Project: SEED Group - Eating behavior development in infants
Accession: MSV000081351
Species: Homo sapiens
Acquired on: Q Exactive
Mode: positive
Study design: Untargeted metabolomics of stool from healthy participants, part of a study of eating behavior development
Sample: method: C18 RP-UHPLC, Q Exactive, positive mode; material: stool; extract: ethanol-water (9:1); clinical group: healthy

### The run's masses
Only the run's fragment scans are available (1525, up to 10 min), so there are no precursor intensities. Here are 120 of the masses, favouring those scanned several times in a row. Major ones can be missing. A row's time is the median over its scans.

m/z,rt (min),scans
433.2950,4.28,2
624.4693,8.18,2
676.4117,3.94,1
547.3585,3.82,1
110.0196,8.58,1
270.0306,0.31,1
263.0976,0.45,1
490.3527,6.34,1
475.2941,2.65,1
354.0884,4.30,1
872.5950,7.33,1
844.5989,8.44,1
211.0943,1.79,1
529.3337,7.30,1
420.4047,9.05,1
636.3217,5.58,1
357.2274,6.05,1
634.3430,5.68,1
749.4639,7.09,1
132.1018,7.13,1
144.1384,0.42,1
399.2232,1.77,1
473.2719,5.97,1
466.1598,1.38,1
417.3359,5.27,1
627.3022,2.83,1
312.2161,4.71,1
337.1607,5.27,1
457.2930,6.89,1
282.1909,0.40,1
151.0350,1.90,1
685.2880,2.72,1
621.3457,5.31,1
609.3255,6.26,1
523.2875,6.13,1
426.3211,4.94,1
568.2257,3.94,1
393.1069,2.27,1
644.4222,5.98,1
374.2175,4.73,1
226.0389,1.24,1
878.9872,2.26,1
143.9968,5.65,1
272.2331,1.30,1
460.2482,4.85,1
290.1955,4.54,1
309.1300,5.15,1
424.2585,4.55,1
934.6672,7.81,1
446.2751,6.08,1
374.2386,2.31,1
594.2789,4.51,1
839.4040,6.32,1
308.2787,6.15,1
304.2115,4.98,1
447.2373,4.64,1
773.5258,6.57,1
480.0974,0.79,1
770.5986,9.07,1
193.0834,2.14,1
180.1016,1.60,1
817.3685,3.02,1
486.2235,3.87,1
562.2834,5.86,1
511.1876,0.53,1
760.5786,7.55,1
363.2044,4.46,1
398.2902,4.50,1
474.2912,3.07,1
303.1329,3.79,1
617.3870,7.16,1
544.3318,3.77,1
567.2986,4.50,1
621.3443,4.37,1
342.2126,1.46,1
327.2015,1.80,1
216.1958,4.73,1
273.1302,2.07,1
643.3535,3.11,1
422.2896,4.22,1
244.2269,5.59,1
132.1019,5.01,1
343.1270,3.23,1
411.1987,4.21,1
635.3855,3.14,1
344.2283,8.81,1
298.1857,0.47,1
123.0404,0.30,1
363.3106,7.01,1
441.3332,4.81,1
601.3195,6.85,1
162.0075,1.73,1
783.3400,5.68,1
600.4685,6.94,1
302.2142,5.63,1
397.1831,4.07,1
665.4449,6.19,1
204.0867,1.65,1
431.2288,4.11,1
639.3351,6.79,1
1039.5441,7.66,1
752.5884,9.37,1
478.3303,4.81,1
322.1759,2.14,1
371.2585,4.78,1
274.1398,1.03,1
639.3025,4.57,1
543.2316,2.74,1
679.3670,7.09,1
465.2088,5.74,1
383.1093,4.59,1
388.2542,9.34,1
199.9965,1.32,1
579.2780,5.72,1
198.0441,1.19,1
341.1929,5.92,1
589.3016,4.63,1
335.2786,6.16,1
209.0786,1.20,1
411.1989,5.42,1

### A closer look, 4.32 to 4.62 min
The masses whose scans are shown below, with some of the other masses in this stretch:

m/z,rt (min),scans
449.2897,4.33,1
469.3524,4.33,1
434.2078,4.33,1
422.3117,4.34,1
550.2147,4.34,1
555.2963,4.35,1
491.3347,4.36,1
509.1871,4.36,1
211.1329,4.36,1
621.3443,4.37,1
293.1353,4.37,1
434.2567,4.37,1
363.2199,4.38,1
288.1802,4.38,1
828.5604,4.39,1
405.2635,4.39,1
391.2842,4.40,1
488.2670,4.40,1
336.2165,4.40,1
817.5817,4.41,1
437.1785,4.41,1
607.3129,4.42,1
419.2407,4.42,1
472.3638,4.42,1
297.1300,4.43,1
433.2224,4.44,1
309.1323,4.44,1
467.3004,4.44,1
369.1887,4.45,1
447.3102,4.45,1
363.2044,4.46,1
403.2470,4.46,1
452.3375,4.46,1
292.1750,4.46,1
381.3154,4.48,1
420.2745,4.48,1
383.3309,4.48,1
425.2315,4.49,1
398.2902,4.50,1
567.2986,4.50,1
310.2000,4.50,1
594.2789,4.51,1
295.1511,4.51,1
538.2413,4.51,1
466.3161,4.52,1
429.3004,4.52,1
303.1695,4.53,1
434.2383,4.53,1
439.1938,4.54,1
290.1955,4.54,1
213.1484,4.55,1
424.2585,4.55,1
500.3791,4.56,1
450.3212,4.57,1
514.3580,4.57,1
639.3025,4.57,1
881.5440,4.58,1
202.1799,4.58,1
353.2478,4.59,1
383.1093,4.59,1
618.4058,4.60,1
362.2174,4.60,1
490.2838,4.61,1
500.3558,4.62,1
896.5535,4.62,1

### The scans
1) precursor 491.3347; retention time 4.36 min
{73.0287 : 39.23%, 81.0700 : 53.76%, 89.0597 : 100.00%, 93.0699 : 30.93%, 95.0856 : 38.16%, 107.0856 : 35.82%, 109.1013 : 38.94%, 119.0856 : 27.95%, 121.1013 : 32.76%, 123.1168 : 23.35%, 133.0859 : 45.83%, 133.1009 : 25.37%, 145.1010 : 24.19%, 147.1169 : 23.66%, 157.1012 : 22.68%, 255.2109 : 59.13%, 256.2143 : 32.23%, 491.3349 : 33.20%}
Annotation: Likely formula C27H48O6 ([M+Na]+, ion C27H48NaO6+). This scan alone may not settle the call. (p = 0.83).
Peak formulas, by exact mass:
  73.0287 C3H5O2+
  81.0700 C6H9+
  93.0699 C7H9+
  95.0856 C7H11+
  107.0856 C8H11+
  109.1013 C8H13+
  119.0856 C9H11+
  123.1168 C9H15+
  145.1010 C11H13+
  147.1169 C11H15+
  157.1012 C12H13+
  255.2109 C19H27+
  491.3349 C27H48NaO6+ precursor

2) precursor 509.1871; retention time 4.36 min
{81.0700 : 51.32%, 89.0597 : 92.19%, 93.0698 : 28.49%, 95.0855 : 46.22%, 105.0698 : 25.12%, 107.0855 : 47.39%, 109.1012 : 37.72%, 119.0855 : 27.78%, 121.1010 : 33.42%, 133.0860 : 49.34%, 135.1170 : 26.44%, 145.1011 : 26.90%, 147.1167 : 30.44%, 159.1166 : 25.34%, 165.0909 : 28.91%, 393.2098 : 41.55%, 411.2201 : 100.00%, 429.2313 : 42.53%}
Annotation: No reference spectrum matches. No confident formula. Neutral losses: SO3 to 429.2313. Small ions: 159.1166 C12H15+, 147.1167 C11H15+, 145.1011 C11H13+, 135.1170 C10H15+, 119.0855 C9H11+, 109.1012 C8H13+, 107.0855 C8H11+, 105.0698 C8H9+, 95.0855 C7H11+, 93.0698 C7H9+, 89.0597 C4H9O2+, 81.0700 C6H9+. Possible markers: 89.0597 (polyethylene glycol unit).

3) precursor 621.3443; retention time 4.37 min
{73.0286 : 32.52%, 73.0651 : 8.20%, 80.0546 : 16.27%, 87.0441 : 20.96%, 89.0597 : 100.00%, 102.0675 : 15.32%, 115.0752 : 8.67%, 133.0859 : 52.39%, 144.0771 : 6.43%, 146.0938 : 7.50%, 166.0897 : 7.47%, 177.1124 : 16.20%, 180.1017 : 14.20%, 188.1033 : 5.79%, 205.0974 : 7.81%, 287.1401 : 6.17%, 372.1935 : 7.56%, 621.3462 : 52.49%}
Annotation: Best ion formula, uncertain: C28H54NaO13+. This ion alone may not settle the call. (p = 0.83).
Peak formulas, by exact mass:
  73.0286 C3H5O2+
  73.0651 C4H9O+
  87.0441 C4H7O2+
  89.0597 C4H9O2+
  115.0752 C6H11O2+
  177.1124 C8H17O4+
  621.3462 C28H54NaO13+ precursor

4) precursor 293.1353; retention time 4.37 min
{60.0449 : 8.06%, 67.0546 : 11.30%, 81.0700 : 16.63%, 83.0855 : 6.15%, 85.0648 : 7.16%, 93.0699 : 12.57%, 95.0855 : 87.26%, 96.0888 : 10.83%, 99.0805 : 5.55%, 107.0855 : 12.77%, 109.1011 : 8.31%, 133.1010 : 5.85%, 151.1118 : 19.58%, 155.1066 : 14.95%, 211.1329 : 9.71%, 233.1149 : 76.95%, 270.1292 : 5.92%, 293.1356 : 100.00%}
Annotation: Best ion formula, uncertain: C14H22NaO5+. (p = 0.69).
Peak formulas, by exact mass:
  67.0546 C5H7+
  81.0700 C6H9+
  83.0855 C6H11+
  85.0648 C5H9O+
  93.0699 C7H9+
  95.0855 C7H11+
  99.0805 C6H11O+
  107.0855 C8H11+
  109.1011 C8H13+
  151.1118 C10H15O+
  155.1066 C9H15O2+
  211.1329 C12H19O3+ (C2H3NaO2 lost)
  233.1149 C12H18NaO3+ (C2H4O2 lost)
  293.1356 C14H22NaO5+ precursor

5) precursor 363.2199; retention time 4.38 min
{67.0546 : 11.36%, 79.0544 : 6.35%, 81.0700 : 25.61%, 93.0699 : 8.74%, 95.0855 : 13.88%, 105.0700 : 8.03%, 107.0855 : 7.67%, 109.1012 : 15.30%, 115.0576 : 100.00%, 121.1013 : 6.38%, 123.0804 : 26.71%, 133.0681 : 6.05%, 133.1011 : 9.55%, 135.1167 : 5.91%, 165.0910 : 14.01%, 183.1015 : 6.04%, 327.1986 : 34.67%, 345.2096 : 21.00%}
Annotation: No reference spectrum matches. Candidate ion formulas, none certain: C18H35O5S+ 0.48. Neutral losses: H2O to 345.2096, 2 H2O to 327.1986. Small ions: 135.1167 C10H15+, 123.0804 C8H11O+, 109.1012 C8H13+, 107.0855 C8H11+, 105.0700 C8H9+, 95.0855 C7H11+, 93.0699 C7H9+, 81.0700 C6H9+, 79.0544 C6H7+, 67.0546 C5H7+.

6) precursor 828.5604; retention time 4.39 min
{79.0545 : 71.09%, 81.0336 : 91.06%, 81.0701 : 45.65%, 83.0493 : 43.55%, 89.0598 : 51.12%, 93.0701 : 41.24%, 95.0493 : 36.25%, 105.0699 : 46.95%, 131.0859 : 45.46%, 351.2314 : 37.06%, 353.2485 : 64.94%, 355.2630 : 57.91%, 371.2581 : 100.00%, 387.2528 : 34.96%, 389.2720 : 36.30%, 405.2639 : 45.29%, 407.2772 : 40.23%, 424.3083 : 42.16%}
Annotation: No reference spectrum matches. No confident formula. Small ions: 131.0859 C10H11+, 105.0699 C8H9+, 95.0493 C6H7O+, 93.0701 C7H9+, 89.0598 C4H9O2+, 83.0493 C5H7O+, 81.0701 C6H9+, 81.0336 C5H5O+, 79.0545 C6H7+. Possible markers: 89.0598 (polyethylene glycol unit).

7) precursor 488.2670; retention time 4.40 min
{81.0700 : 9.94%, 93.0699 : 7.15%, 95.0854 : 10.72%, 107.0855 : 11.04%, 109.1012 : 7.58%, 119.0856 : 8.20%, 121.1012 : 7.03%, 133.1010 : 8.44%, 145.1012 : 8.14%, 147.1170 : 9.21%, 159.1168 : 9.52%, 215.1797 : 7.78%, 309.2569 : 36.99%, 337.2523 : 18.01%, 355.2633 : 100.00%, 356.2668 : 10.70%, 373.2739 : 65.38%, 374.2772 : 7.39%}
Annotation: Likely formula C24H38O7S ([M+NH4]+, ion C24H42NO7S+).

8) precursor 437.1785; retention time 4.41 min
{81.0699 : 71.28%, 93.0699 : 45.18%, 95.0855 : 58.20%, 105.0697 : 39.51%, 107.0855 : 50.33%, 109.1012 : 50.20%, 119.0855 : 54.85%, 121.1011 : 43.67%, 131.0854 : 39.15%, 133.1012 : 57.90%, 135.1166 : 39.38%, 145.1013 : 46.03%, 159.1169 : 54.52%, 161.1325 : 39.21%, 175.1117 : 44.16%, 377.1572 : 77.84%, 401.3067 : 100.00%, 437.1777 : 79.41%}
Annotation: Likely formula C20H30O9 ([M+Na]+, ion C20H30NaO9+). (p = 0.97). Class: Carboxylic acids and derivatives.
Peak formulas, by exact mass:
  81.0699 C6H9+
  93.0699 C7H9+
  95.0855 C7H11+
  105.0697 C8H9+
  107.0855 C8H11+
  109.1012 C8H13+
  119.0855 C9H11+
  131.0854 C10H11+
  135.1166 C10H15+
  145.1013 C11H13+
  159.1169 C12H15+
  161.1325 C12H17+
  175.1117 C12H15O+
  377.1572 C18H26NaO7+ (C2H4O2 lost)
  437.1777 C20H30NaO9+ precursor

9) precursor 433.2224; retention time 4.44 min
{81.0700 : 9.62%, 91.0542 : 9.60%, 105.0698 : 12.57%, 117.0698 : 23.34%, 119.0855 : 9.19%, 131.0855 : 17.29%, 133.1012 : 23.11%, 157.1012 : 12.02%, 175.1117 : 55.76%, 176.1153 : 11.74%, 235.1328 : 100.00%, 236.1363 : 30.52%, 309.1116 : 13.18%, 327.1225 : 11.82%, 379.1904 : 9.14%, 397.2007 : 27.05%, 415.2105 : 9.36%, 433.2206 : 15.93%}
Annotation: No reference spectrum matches. No confident formula. Neutral losses: 2 H2O to 397.2007. Small ions: 157.1012 C12H13+, 131.0855 C10H11+, 119.0855 C9H11+, 117.0698 C9H9+, 105.0698 C8H9+, 91.0542 C7H7+, 81.0700 C6H9+.

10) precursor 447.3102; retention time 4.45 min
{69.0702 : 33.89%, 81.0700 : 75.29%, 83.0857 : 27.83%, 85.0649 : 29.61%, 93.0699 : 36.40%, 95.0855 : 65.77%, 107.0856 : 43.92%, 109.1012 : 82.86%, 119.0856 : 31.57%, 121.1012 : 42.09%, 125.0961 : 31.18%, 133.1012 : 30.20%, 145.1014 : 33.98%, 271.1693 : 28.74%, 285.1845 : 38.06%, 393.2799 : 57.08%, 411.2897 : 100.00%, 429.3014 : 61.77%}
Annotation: Ion formula C27H43O5+; adduct and structure open. (p = 0.99). Class: Steroids and steroid derivatives.
Peak formulas, by exact mass:
  69.0702 C5H9+
  81.0700 C6H9+
  83.0857 C6H11+
  85.0649 C5H9O+
  93.0699 C7H9+
  95.0855 C7H11+
  107.0856 C8H11+
  109.1012 C8H13+
  119.0856 C9H11+
  125.0961 C8H13O+
  145.1014 C11H13+
  271.1693 C18H23O2+
  285.1845 C19H25O2+
  393.2799 C27H37O2+ (3 H2O lost)
  411.2897 C27H39O3+ (2 H2O lost)
  429.3014 C27H41O4+ (H2O lost)

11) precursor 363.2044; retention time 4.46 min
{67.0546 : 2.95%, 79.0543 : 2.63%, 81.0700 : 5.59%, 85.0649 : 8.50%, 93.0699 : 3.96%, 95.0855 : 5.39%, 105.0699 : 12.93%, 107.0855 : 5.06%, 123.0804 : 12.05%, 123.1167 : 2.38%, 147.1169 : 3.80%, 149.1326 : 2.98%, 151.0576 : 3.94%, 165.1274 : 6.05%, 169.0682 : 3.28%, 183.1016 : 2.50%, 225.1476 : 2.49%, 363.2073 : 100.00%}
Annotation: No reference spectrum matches. No confident formula. Small ions: 165.1274 C11H17O+, 149.1326 C11H17+, 147.1169 C11H15+, 123.1167 C9H15+, 123.0804 C8H11O+, 107.0855 C8H11+, 105.0699 C8H9+, 95.0855 C7H11+, 93.0699 C7H9+, 85.0649 C5H9O+, 81.0700 C6H9+, 79.0543 C6H7+, 67.0546 C5H7+.

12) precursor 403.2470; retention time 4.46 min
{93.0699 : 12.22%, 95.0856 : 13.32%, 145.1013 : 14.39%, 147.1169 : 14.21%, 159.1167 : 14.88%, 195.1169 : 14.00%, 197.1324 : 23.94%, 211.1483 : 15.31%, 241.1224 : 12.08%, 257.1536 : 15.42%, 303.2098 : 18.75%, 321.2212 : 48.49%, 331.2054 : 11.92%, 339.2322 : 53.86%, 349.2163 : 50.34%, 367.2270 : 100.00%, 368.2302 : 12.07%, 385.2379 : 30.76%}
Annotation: Putatively Dehydrocholic acid (C24H34O5, [M+H]+): CC(CCC(=O)O)C1CCC2C3C(=O)CC4CC(=O)CCC4(C)C3CC(=O)C12C. Compound class: Lipids and lipid-like molecules > Steroids and steroid derivatives.
Peak formulas, by exact mass:
  93.0699 C7H9+
  95.0856 C7H11+
  145.1013 C11H13+
  147.1169 C11H15+
  159.1167 C12H15+
  195.1169 C15H15+
  197.1324 C15H17+
  211.1483 C16H19+
  241.1224 C16H17O2+
  257.1536 C17H21O2+
  303.2098 C23H27+
  321.2212 C23H29O+
  331.2054 C24H27O+
  339.2322 C23H31O2+ (CH2O2 + H2O lost)
  349.2163 C24H29O2+ (3 H2O lost)
  367.2270 C24H31O3+ (2 H2O lost)
  385.2379 C24H33O4+ (H2O lost)

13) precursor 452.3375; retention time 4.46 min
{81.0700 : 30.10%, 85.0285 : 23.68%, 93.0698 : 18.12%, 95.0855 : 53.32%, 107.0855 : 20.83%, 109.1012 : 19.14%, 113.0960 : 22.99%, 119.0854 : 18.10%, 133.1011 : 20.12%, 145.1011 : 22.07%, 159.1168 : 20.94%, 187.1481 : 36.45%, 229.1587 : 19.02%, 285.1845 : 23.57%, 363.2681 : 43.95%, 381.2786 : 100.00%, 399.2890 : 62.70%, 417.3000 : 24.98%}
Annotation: Likely formula C26H42O5 ([M+NH4]+, ion C26H46NO5+). (p = 0.98). Class: Steroids and steroid derivatives.
Peak formulas, by exact mass:
  81.0700 C6H9+
  85.0285 C4H5O2+
  93.0698 C7H9+
  95.0855 C7H11+
  107.0855 C8H11+
  109.1012 C8H13+
  113.0960 C7H13O+
  119.0854 C9H11+
  145.1011 C11H13+
  159.1168 C12H15+
  187.1481 C14H19+
  229.1587 C16H21O+
  363.2681 C26H35O+
  381.2786 C26H37O2+
  399.2890 C26H39O3+ (2 H2O + NH3 lost)
  417.3000 C26H41O4+ (H2O + NH3 lost)

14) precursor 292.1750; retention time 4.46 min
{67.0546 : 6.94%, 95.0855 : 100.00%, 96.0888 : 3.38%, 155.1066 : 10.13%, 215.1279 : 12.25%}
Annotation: Ion formula C13H26NO6+; adduct and structure open. (p = 1.00). Class: Carboxylic acids and derivatives.
Peak formulas, by exact mass:
  67.0546 C5H7+
  95.0855 C7H11+
  155.1066 C9H15O2+
  215.1279 C11H19O4+ (C2H7NO2 lost)

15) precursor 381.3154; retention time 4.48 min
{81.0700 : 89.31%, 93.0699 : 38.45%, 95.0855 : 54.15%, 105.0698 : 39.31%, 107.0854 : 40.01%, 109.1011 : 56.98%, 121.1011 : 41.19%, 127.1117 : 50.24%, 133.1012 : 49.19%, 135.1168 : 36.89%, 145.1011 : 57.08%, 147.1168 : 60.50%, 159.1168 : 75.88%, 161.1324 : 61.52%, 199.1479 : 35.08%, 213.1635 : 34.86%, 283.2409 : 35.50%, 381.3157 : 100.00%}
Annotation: Level 3: related to the [M+H-H2O]+ ion of 24-oxocholesterol (LMST01010133), CC(C)C(=O)CCC(C)C1CCC2C3CC=C4CC(O)CCC4(C)C3CCC12C, with -H2 (-2.0157 Da). Ion formula C27H41O+. The formula is firmer than the structure.
Peak formulas, by exact mass:
  81.0700 C6H9+
  93.0699 C7H9+
  95.0855 C7H11+
  105.0698 C8H9+
  107.0854 C8H11+
  109.1011 C8H13+
  127.1117 C8H15O+
  135.1168 C10H15+
  145.1011 C11H13+
  147.1168 C11H15+
  159.1168 C12H15+
  161.1324 C12H17+
  199.1479 C15H19+
  213.1635 C16H21+
  381.3157 C27H41O+ precursor

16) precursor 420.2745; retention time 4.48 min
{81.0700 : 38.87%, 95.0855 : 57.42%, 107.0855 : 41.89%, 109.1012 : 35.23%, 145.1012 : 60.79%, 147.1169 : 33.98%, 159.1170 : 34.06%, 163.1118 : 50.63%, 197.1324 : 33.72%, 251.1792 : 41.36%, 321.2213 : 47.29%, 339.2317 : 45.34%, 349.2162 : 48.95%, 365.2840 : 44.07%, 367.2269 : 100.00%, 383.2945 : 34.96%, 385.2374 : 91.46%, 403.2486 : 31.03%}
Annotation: Comes out with scan 12, and together they fit one molecule, C24H34O5, as [M+H]+ there and [M+NH4]+ here. Level 3: C24H34O5 | [M+NH4]+ | Dehydrocholic acid or isomer | CC(CCC(=O)O)C1CCC2C3C(=O)CC4CC(=O)CCC4(C)C3CC(=O)C12C. Class: Lipids and lipid-like molecules > Steroids and steroid derivatives.
Peak formulas, by exact mass:
  95.0855 C7H11+
  107.0855 C8H11+
  145.1012 C11H13+
  147.1169 C11H15+
  159.1170 C12H15+
  197.1324 C15H17+
  321.2213 C23H29O+
  339.2317 C23H31O2+
  349.2162 C24H29O2+
  367.2269 C24H31O3+ (2 H2O + NH3 lost)
  385.2374 C24H33O4+ (H2O + NH3 lost)
  403.2486 C24H35O5+ (NH3 lost)

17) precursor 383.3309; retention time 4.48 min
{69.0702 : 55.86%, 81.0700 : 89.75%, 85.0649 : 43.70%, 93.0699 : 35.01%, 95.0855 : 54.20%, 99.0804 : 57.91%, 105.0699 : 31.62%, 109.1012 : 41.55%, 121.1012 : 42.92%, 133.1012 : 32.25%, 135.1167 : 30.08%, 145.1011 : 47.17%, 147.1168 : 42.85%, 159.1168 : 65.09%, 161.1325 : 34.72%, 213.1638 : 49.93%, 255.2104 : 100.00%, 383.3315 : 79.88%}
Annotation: Ion formula C27H43O+; adduct and structure open. (p = 1.00). Class: Steroids and steroid derivatives.
Peak formulas, by exact mass:
  69.0702 C5H9+
  81.0700 C6H9+
  85.0649 C5H9O+
  93.0699 C7H9+
  95.0855 C7H11+
  99.0804 C6H11O+
  105.0699 C8H9+
  109.1012 C8H13+
  135.1167 C10H15+
  145.1011 C11H13+
  147.1168 C11H15+
  159.1168 C12H15+
  161.1325 C12H17+
  213.1638 C16H21+
  255.2104 C19H27+
  383.3315 C27H43O+ precursor

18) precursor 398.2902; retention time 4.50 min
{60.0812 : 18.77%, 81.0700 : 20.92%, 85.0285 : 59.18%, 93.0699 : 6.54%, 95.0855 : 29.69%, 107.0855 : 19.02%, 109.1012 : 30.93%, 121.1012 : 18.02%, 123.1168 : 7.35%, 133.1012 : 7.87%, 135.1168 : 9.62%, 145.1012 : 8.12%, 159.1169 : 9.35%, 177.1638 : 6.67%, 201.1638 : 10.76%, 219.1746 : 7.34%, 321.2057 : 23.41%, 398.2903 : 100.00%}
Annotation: acylcarnitine; CAR 15:2;O; C22H39NO5; [M+H]+.
Peak formulas, by exact mass:
  60.0812 C3H10N+
  81.0700 C6H9+
  85.0285 C4H5O2+
  93.0699 C7H9+
  95.0855 C7H11+
  107.0855 C8H11+
  109.1012 C8H13+
  123.1168 C9H15+
  135.1168 C10H15+
  145.1012 C11H13+
  159.1169 C12H15+
  177.1638 C13H21+
  201.1638 C15H21+
  219.1746 C15H23O+
  321.2057 C19H29O4+
  398.2903 C22H40NO5+ precursor

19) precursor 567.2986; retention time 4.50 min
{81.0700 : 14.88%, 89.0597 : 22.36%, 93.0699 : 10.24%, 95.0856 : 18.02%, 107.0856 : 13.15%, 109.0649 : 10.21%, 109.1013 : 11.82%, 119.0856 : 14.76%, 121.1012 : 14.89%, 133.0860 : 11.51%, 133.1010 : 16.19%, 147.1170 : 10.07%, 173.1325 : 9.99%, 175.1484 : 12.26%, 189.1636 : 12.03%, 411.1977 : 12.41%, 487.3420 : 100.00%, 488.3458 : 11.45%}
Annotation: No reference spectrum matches. Candidate ion formulas, none certain: C30H47O8S+ 0.26. Neutral losses: SO3 to 487.3420. Small ions: 173.1325 C13H17+, 147.1170 C11H15+, 119.0856 C9H11+, 109.1013 C8H13+, 109.0649 C7H9O+, 107.0856 C8H11+, 95.0856 C7H11+, 93.0699 C7H9+, 89.0597 C4H9O2+, 81.0700 C6H9+. Possible markers: 89.0597 (polyethylene glycol unit).

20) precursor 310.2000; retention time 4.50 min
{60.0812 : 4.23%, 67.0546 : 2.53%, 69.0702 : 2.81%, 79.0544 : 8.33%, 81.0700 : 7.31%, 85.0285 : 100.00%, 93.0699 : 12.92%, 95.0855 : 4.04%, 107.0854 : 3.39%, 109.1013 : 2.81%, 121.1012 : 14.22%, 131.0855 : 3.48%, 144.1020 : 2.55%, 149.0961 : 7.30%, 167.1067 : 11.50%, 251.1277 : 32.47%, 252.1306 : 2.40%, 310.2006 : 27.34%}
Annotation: acylcarnitine; CAR 10:3; C17H27NO4; [M+H]+.
Peak formulas, by exact mass:
  60.0812 C3H10N+
  79.0544 C6H7+
  81.0700 C6H9+
  85.0285 C4H5O2+
  93.0699 C7H9+
  95.0855 C7H11+
  149.0961 C10H13O+
  167.1067 C10H15O2+
  251.1277 C14H19O4+ (C3H9N lost)
  310.2006 C17H28NO4+ precursor

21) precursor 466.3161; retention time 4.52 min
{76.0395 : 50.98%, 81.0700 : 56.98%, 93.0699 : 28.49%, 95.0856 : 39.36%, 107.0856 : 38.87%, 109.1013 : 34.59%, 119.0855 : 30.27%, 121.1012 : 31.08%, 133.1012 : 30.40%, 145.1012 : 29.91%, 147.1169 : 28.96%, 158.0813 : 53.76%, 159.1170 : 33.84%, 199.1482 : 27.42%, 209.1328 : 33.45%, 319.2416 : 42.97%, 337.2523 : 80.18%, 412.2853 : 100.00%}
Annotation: Putatively glycocholic acid (C26H43NO6, [M+H]+): C1CC(C(C)CCC(=O)NCC(=O)O)C2(C)C(O)CC3C(C(O)CC4CC(O)CCC43C)C12 A positional isomer or stereoisomer could give the same spectrum. Class: Lipids and lipid-like molecules / Steroids and steroid derivatives.
Peak formulas, by exact mass:
  76.0395 C2H6NO2+
  81.0700 C6H9+
  93.0699 C7H9+
  95.0856 C7H11+
  107.0856 C8H11+
  109.1013 C8H13+
  119.0855 C9H11+
  145.1012 C11H13+
  147.1169 C11H15+
  158.0813 C7H12NO3+
  159.1170 C12H15+
  199.1482 C15H19+
  209.1328 C16H17+
  319.2416 C24H31+
  337.2523 C24H33O+
  412.2853 C26H38NO3+ (3 H2O lost)

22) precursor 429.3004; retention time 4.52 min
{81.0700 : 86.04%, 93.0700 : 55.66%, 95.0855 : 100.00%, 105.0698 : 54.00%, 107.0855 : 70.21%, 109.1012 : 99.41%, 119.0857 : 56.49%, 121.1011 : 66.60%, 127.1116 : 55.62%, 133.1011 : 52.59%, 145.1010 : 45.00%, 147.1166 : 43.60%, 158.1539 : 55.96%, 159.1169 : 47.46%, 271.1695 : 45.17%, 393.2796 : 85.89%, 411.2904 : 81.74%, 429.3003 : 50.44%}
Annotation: Ion formula C27H41O4+; adduct and structure open. (p = 1.00).
Peak formulas, by exact mass:
  81.0700 C6H9+
  93.0700 C7H9+
  95.0855 C7H11+
  105.0698 C8H9+
  107.0855 C8H11+
  109.1012 C8H13+
  119.0857 C9H11+
  127.1116 C8H15O+
  145.1010 C11H13+
  147.1166 C11H15+
  159.1169 C12H15+
  271.1695 C18H23O2+
  393.2796 C27H37O2+ (2 H2O lost)
  411.2904 C27H39O3+ (H2O lost)
  429.3003 C27H41O4+ precursor

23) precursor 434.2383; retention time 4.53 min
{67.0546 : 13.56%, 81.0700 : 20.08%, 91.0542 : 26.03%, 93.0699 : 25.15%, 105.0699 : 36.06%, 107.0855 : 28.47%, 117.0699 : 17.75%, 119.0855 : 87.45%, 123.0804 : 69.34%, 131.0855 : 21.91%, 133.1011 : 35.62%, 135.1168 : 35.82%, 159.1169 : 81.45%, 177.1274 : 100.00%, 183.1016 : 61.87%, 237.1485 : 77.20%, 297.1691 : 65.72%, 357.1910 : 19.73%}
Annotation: Likely formula C20H32O9 ([M+NH4]+, ion C20H36NO9+). (p = 1.00). Class: Carboxylic acids and derivatives.
Peak formulas, by exact mass:
  67.0546 C5H7+
  81.0700 C6H9+
  91.0542 C7H7+
  93.0699 C7H9+
  105.0699 C8H9+
  107.0855 C8H11+
  117.0699 C9H9+
  119.0855 C9H11+
  123.0804 C8H11O+
  131.0855 C10H11+
  135.1168 C10H15+
  159.1169 C12H15+
  177.1274 C12H17O+
  183.1016 C10H15O3+
  237.1485 C14H21O3+
  297.1691 C16H25O5+
  357.1910 C18H29O7+ (C2H7NO2 lost)

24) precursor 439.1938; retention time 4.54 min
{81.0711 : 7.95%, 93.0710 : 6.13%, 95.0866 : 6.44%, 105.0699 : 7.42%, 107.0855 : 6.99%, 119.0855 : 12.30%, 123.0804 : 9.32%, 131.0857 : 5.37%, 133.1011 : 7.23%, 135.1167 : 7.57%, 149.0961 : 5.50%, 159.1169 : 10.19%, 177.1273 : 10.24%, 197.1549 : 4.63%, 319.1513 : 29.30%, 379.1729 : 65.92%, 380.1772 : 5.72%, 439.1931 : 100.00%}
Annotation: Appears at about the same time as scan 23, and the two masses fit one molecule, C20H32O9, as [M+NH4]+ there and [M+Na]+ here. So this ion is probably C20H32NaO9+.
Peak formulas, by exact mass:
  105.0699 C8H9+
  107.0855 C8H11+
  119.0855 C9H11+
  123.0804 C8H11O+
  131.0857 C10H11+
  135.1167 C10H15+
  149.0961 C10H13O+
  159.1169 C12H15+
  177.1273 C12H17O+
  319.1513 C16H24NaO5+
  379.1729 C18H28NaO7+ (C2H4O2 lost)
  439.1931 C20H32NaO9+ precursor

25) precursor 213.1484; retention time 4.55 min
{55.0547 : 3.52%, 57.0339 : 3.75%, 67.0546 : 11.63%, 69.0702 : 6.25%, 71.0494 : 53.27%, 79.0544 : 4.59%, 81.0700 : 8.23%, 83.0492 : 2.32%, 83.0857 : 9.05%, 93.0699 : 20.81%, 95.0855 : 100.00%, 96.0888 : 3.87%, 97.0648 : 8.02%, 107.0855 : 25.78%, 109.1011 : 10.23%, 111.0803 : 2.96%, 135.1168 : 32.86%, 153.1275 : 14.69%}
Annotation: Ion formula C12H21O3+; adduct and structure open. (p = 1.00).
Peak formulas, by exact mass:
  67.0546 C5H7+
  69.0702 C5H9+
  71.0494 C4H7O+
  79.0544 C6H7+
  81.0700 C6H9+
  83.0857 C6H11+
  93.0699 C7H9+
  95.0855 C7H11+
  97.0648 C6H9O+
  107.0855 C8H11+
  109.1011 C8H13+
  135.1168 C10H15+ (C2H6O3 lost)
  153.1275 C10H17O+ (C2H4O2 lost)

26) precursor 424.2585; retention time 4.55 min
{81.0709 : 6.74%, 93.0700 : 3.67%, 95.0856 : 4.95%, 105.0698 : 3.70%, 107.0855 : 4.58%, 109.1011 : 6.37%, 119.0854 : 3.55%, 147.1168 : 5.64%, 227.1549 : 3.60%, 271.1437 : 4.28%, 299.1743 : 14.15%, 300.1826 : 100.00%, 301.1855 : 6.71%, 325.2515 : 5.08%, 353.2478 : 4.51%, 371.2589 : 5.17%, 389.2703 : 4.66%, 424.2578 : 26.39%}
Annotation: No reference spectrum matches. Candidate ion formulas, none certain: C25H34N3O3+ 0.10. Small ions: 147.1168 C11H15+, 109.1011 C8H13+.

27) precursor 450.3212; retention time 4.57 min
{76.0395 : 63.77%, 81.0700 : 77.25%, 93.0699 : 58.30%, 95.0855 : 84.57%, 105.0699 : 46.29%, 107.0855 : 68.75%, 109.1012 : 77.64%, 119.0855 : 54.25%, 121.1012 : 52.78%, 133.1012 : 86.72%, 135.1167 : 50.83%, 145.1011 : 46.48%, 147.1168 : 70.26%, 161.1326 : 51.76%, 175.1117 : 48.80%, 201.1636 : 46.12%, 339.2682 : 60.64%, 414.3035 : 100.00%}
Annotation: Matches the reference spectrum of Glycoursodeoxycholic acid. Formula C26H43NO5, ion [M+H]+, structure C12(C)CCC3C(C(O)CC4CC(O)CCC43C)C1CCC2C(C)CCC(=O)NCC(=O)O. Could also be glycodeoxycholic acid (CC(CCC(=O)NCC(=O)O)C1CCC2C3CCC4CC(O)CCC4(C)C3CC(O)C12C). Compound class: Lipids and lipid-like molecules / Steroids and steroid derivatives.
Peak formulas, by exact mass:
  76.0395 C2H6NO2+
  81.0700 C6H9+
  93.0699 C7H9+
  95.0855 C7H11+
  105.0699 C8H9+
  107.0855 C8H11+
  109.1012 C8H13+
  119.0855 C9H11+
  135.1167 C10H15+
  145.1011 C11H13+
  147.1168 C11H15+
  161.1326 C12H17+
  201.1636 C15H21+
  339.2682 C24H35O+

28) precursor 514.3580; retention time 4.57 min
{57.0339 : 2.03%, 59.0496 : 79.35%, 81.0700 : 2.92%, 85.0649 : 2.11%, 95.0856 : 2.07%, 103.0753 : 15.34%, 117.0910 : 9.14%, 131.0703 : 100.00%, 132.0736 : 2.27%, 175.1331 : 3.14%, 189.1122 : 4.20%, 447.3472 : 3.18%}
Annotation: Likely formula C24H48O10 ([M+NH4]+, ion C24H52NO10+). (p = 0.98).
Possible structures for C24H48O10 [M+NH4]+ (probability):
  CC(O)COC(C)COC(C)COC(C)COC(C)COC(C)COC(C)COC(C)C(=O)O (in silico), p=0.16
  CC(O)COC(C)COC(C)COC(C)C(=O)OC(C)COC(C)COC(C)COC(C)CO, p=0.08
  CC(O)COC(C)COC(C)COC(C)COC(C)COC(C)COC(C)COCCC(=O)O, p=0.04
  other, p=0.72
Peak formulas, by exact mass:
  59.0496 C3H7O+
  103.0753 C5H11O2+
  117.0910 C6H13O2+
  131.0703 C6H11O3+
  189.1122 C9H17O4+

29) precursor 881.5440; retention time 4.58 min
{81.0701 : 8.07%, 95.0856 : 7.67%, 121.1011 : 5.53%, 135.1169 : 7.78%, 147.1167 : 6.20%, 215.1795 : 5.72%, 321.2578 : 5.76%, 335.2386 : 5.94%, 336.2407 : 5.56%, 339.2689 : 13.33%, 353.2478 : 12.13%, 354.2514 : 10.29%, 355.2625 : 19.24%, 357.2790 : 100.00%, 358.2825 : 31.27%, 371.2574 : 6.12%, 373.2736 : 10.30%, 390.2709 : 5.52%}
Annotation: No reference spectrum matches. No confident formula. Small ions: 147.1167 C11H15+, 135.1169 C10H15+, 95.0856 C7H11+, 81.0701 C6H9+.

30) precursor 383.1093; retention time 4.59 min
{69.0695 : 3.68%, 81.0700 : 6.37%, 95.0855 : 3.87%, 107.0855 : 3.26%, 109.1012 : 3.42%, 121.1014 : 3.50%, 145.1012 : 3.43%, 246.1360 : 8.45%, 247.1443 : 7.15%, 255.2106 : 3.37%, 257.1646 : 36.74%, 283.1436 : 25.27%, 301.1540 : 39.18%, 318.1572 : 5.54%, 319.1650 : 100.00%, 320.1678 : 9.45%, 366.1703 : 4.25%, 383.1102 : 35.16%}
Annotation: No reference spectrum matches. Candidate ion formulas, none certain: C17H23N2O4S2+ 0.61. The first would be C17H22N2O4S2 as [M+H]+. If C17H23N2O4S2+: peaks explained: 319.1650 C17H23N2O4+, 301.1540 C17H21N2O3+, 283.1436 C17H19N2O2+, 257.1646 C16H21N2O+, 247.1443 C14H19N2O2+, 81.0700 C6H9+.

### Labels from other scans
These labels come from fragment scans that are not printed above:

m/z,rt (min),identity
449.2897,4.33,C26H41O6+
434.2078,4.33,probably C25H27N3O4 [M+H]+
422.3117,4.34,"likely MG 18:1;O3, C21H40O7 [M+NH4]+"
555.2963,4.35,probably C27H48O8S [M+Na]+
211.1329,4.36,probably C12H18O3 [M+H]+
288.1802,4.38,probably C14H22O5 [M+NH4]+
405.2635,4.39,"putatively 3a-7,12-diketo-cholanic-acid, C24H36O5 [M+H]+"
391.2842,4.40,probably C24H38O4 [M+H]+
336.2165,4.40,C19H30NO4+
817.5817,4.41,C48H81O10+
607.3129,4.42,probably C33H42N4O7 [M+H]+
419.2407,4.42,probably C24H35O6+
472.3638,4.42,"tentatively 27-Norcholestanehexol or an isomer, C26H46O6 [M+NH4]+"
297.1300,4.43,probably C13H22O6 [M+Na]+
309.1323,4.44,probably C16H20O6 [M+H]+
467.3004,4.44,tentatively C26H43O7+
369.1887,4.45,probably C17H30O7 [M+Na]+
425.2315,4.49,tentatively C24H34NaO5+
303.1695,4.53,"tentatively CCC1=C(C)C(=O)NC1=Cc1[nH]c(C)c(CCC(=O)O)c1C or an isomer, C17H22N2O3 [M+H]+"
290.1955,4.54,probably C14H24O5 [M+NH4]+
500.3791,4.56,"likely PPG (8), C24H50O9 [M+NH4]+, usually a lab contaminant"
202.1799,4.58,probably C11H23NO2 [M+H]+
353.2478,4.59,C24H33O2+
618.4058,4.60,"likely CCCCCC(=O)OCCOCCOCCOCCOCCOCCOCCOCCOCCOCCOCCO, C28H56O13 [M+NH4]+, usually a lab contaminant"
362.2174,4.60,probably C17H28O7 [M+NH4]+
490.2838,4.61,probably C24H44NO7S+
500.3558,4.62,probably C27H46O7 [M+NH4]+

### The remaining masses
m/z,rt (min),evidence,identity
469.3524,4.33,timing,probably [M+H]+ of the molecule that gives 491.3347 (C27H48O6)
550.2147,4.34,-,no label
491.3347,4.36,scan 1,probably C27H48O6 [M+Na]+
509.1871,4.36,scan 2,no label
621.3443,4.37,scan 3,tentatively C28H54NaO13+
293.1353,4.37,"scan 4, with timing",probably [M+Na]+ of the molecule that gives 288.1802 (C14H22O5)
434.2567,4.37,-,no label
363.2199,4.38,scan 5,no label
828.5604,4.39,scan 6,no label
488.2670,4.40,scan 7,probably C24H38O7S [M+NH4]+
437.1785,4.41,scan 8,probably C20H30O9 [M+Na]+
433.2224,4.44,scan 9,no label
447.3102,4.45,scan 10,C27H43O5+
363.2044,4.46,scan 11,no label
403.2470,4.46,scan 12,"putatively Dehydrocholic acid, C24H34O5 [M+H]+"
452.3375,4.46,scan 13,probably C26H42O5 [M+NH4]+
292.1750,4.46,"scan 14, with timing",probably [M+NH4]+ of the molecule that gives 297.1300 (C13H22O6)
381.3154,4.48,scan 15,C27H41O+
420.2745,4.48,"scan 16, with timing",probably [M+NH4]+ of the molecule that gives 403.2470 (putatively Dehydrocholic acid)
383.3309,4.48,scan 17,C27H43O+
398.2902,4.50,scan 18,"CAR 15:2;O, C22H39NO5 [M+H]+"
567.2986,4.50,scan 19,no label
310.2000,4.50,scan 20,"CAR 10:3, C17H27NO4 [M+H]+"
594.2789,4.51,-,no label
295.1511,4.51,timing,probably [M+Na]+ of the molecule that gives 290.1955 (C14H24O5)
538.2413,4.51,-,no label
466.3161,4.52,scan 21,"putatively glycocholic acid, C26H43NO6 [M+H]+"
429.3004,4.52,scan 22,C27H41O4+
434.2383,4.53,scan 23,probably C20H32O9 [M+NH4]+
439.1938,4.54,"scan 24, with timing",probably [M+Na]+ of the molecule that gives 434.2383 (C20H32O9)
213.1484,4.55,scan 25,C12H21O3+
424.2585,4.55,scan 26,no label
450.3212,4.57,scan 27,"putatively Glycoursodeoxycholic acid or an isomer, C26H43NO5 [M+H]+"
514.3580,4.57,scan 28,probably C24H48O10 [M+NH4]+
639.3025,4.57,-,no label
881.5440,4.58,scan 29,no label
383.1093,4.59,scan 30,no label
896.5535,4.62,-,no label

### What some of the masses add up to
- At 4.36 min, 2 masses probably come from one molecule, C27H48O6: 491.3347 [M+Na]+ and 469.3524 [M+H]+.
- At 4.38 min, 2 masses probably come from one molecule, C14H22O5: 288.1802 [M+NH4]+ and 293.1353 [M+Na]+.
- At 4.43 min, 2 masses probably come from one molecule, C13H22O6: 297.1300 [M+Na]+ and 292.1750 [M+NH4]+.
- At 4.46 min, 2 masses probably come from one molecule, putatively Dehydrocholic acid (C24H34O5): 403.2470 [M+H]+ and 420.2745 [M+NH4]+.
- At 4.53 min, 2 masses probably come from one molecule, C20H32O9: 434.2383 [M+NH4]+ and 439.1938 [M+Na]+.
- At 4.54 min, 2 masses probably come from one molecule, C14H24O5: 290.1955 [M+NH4]+ and 295.1511 [M+Na]+.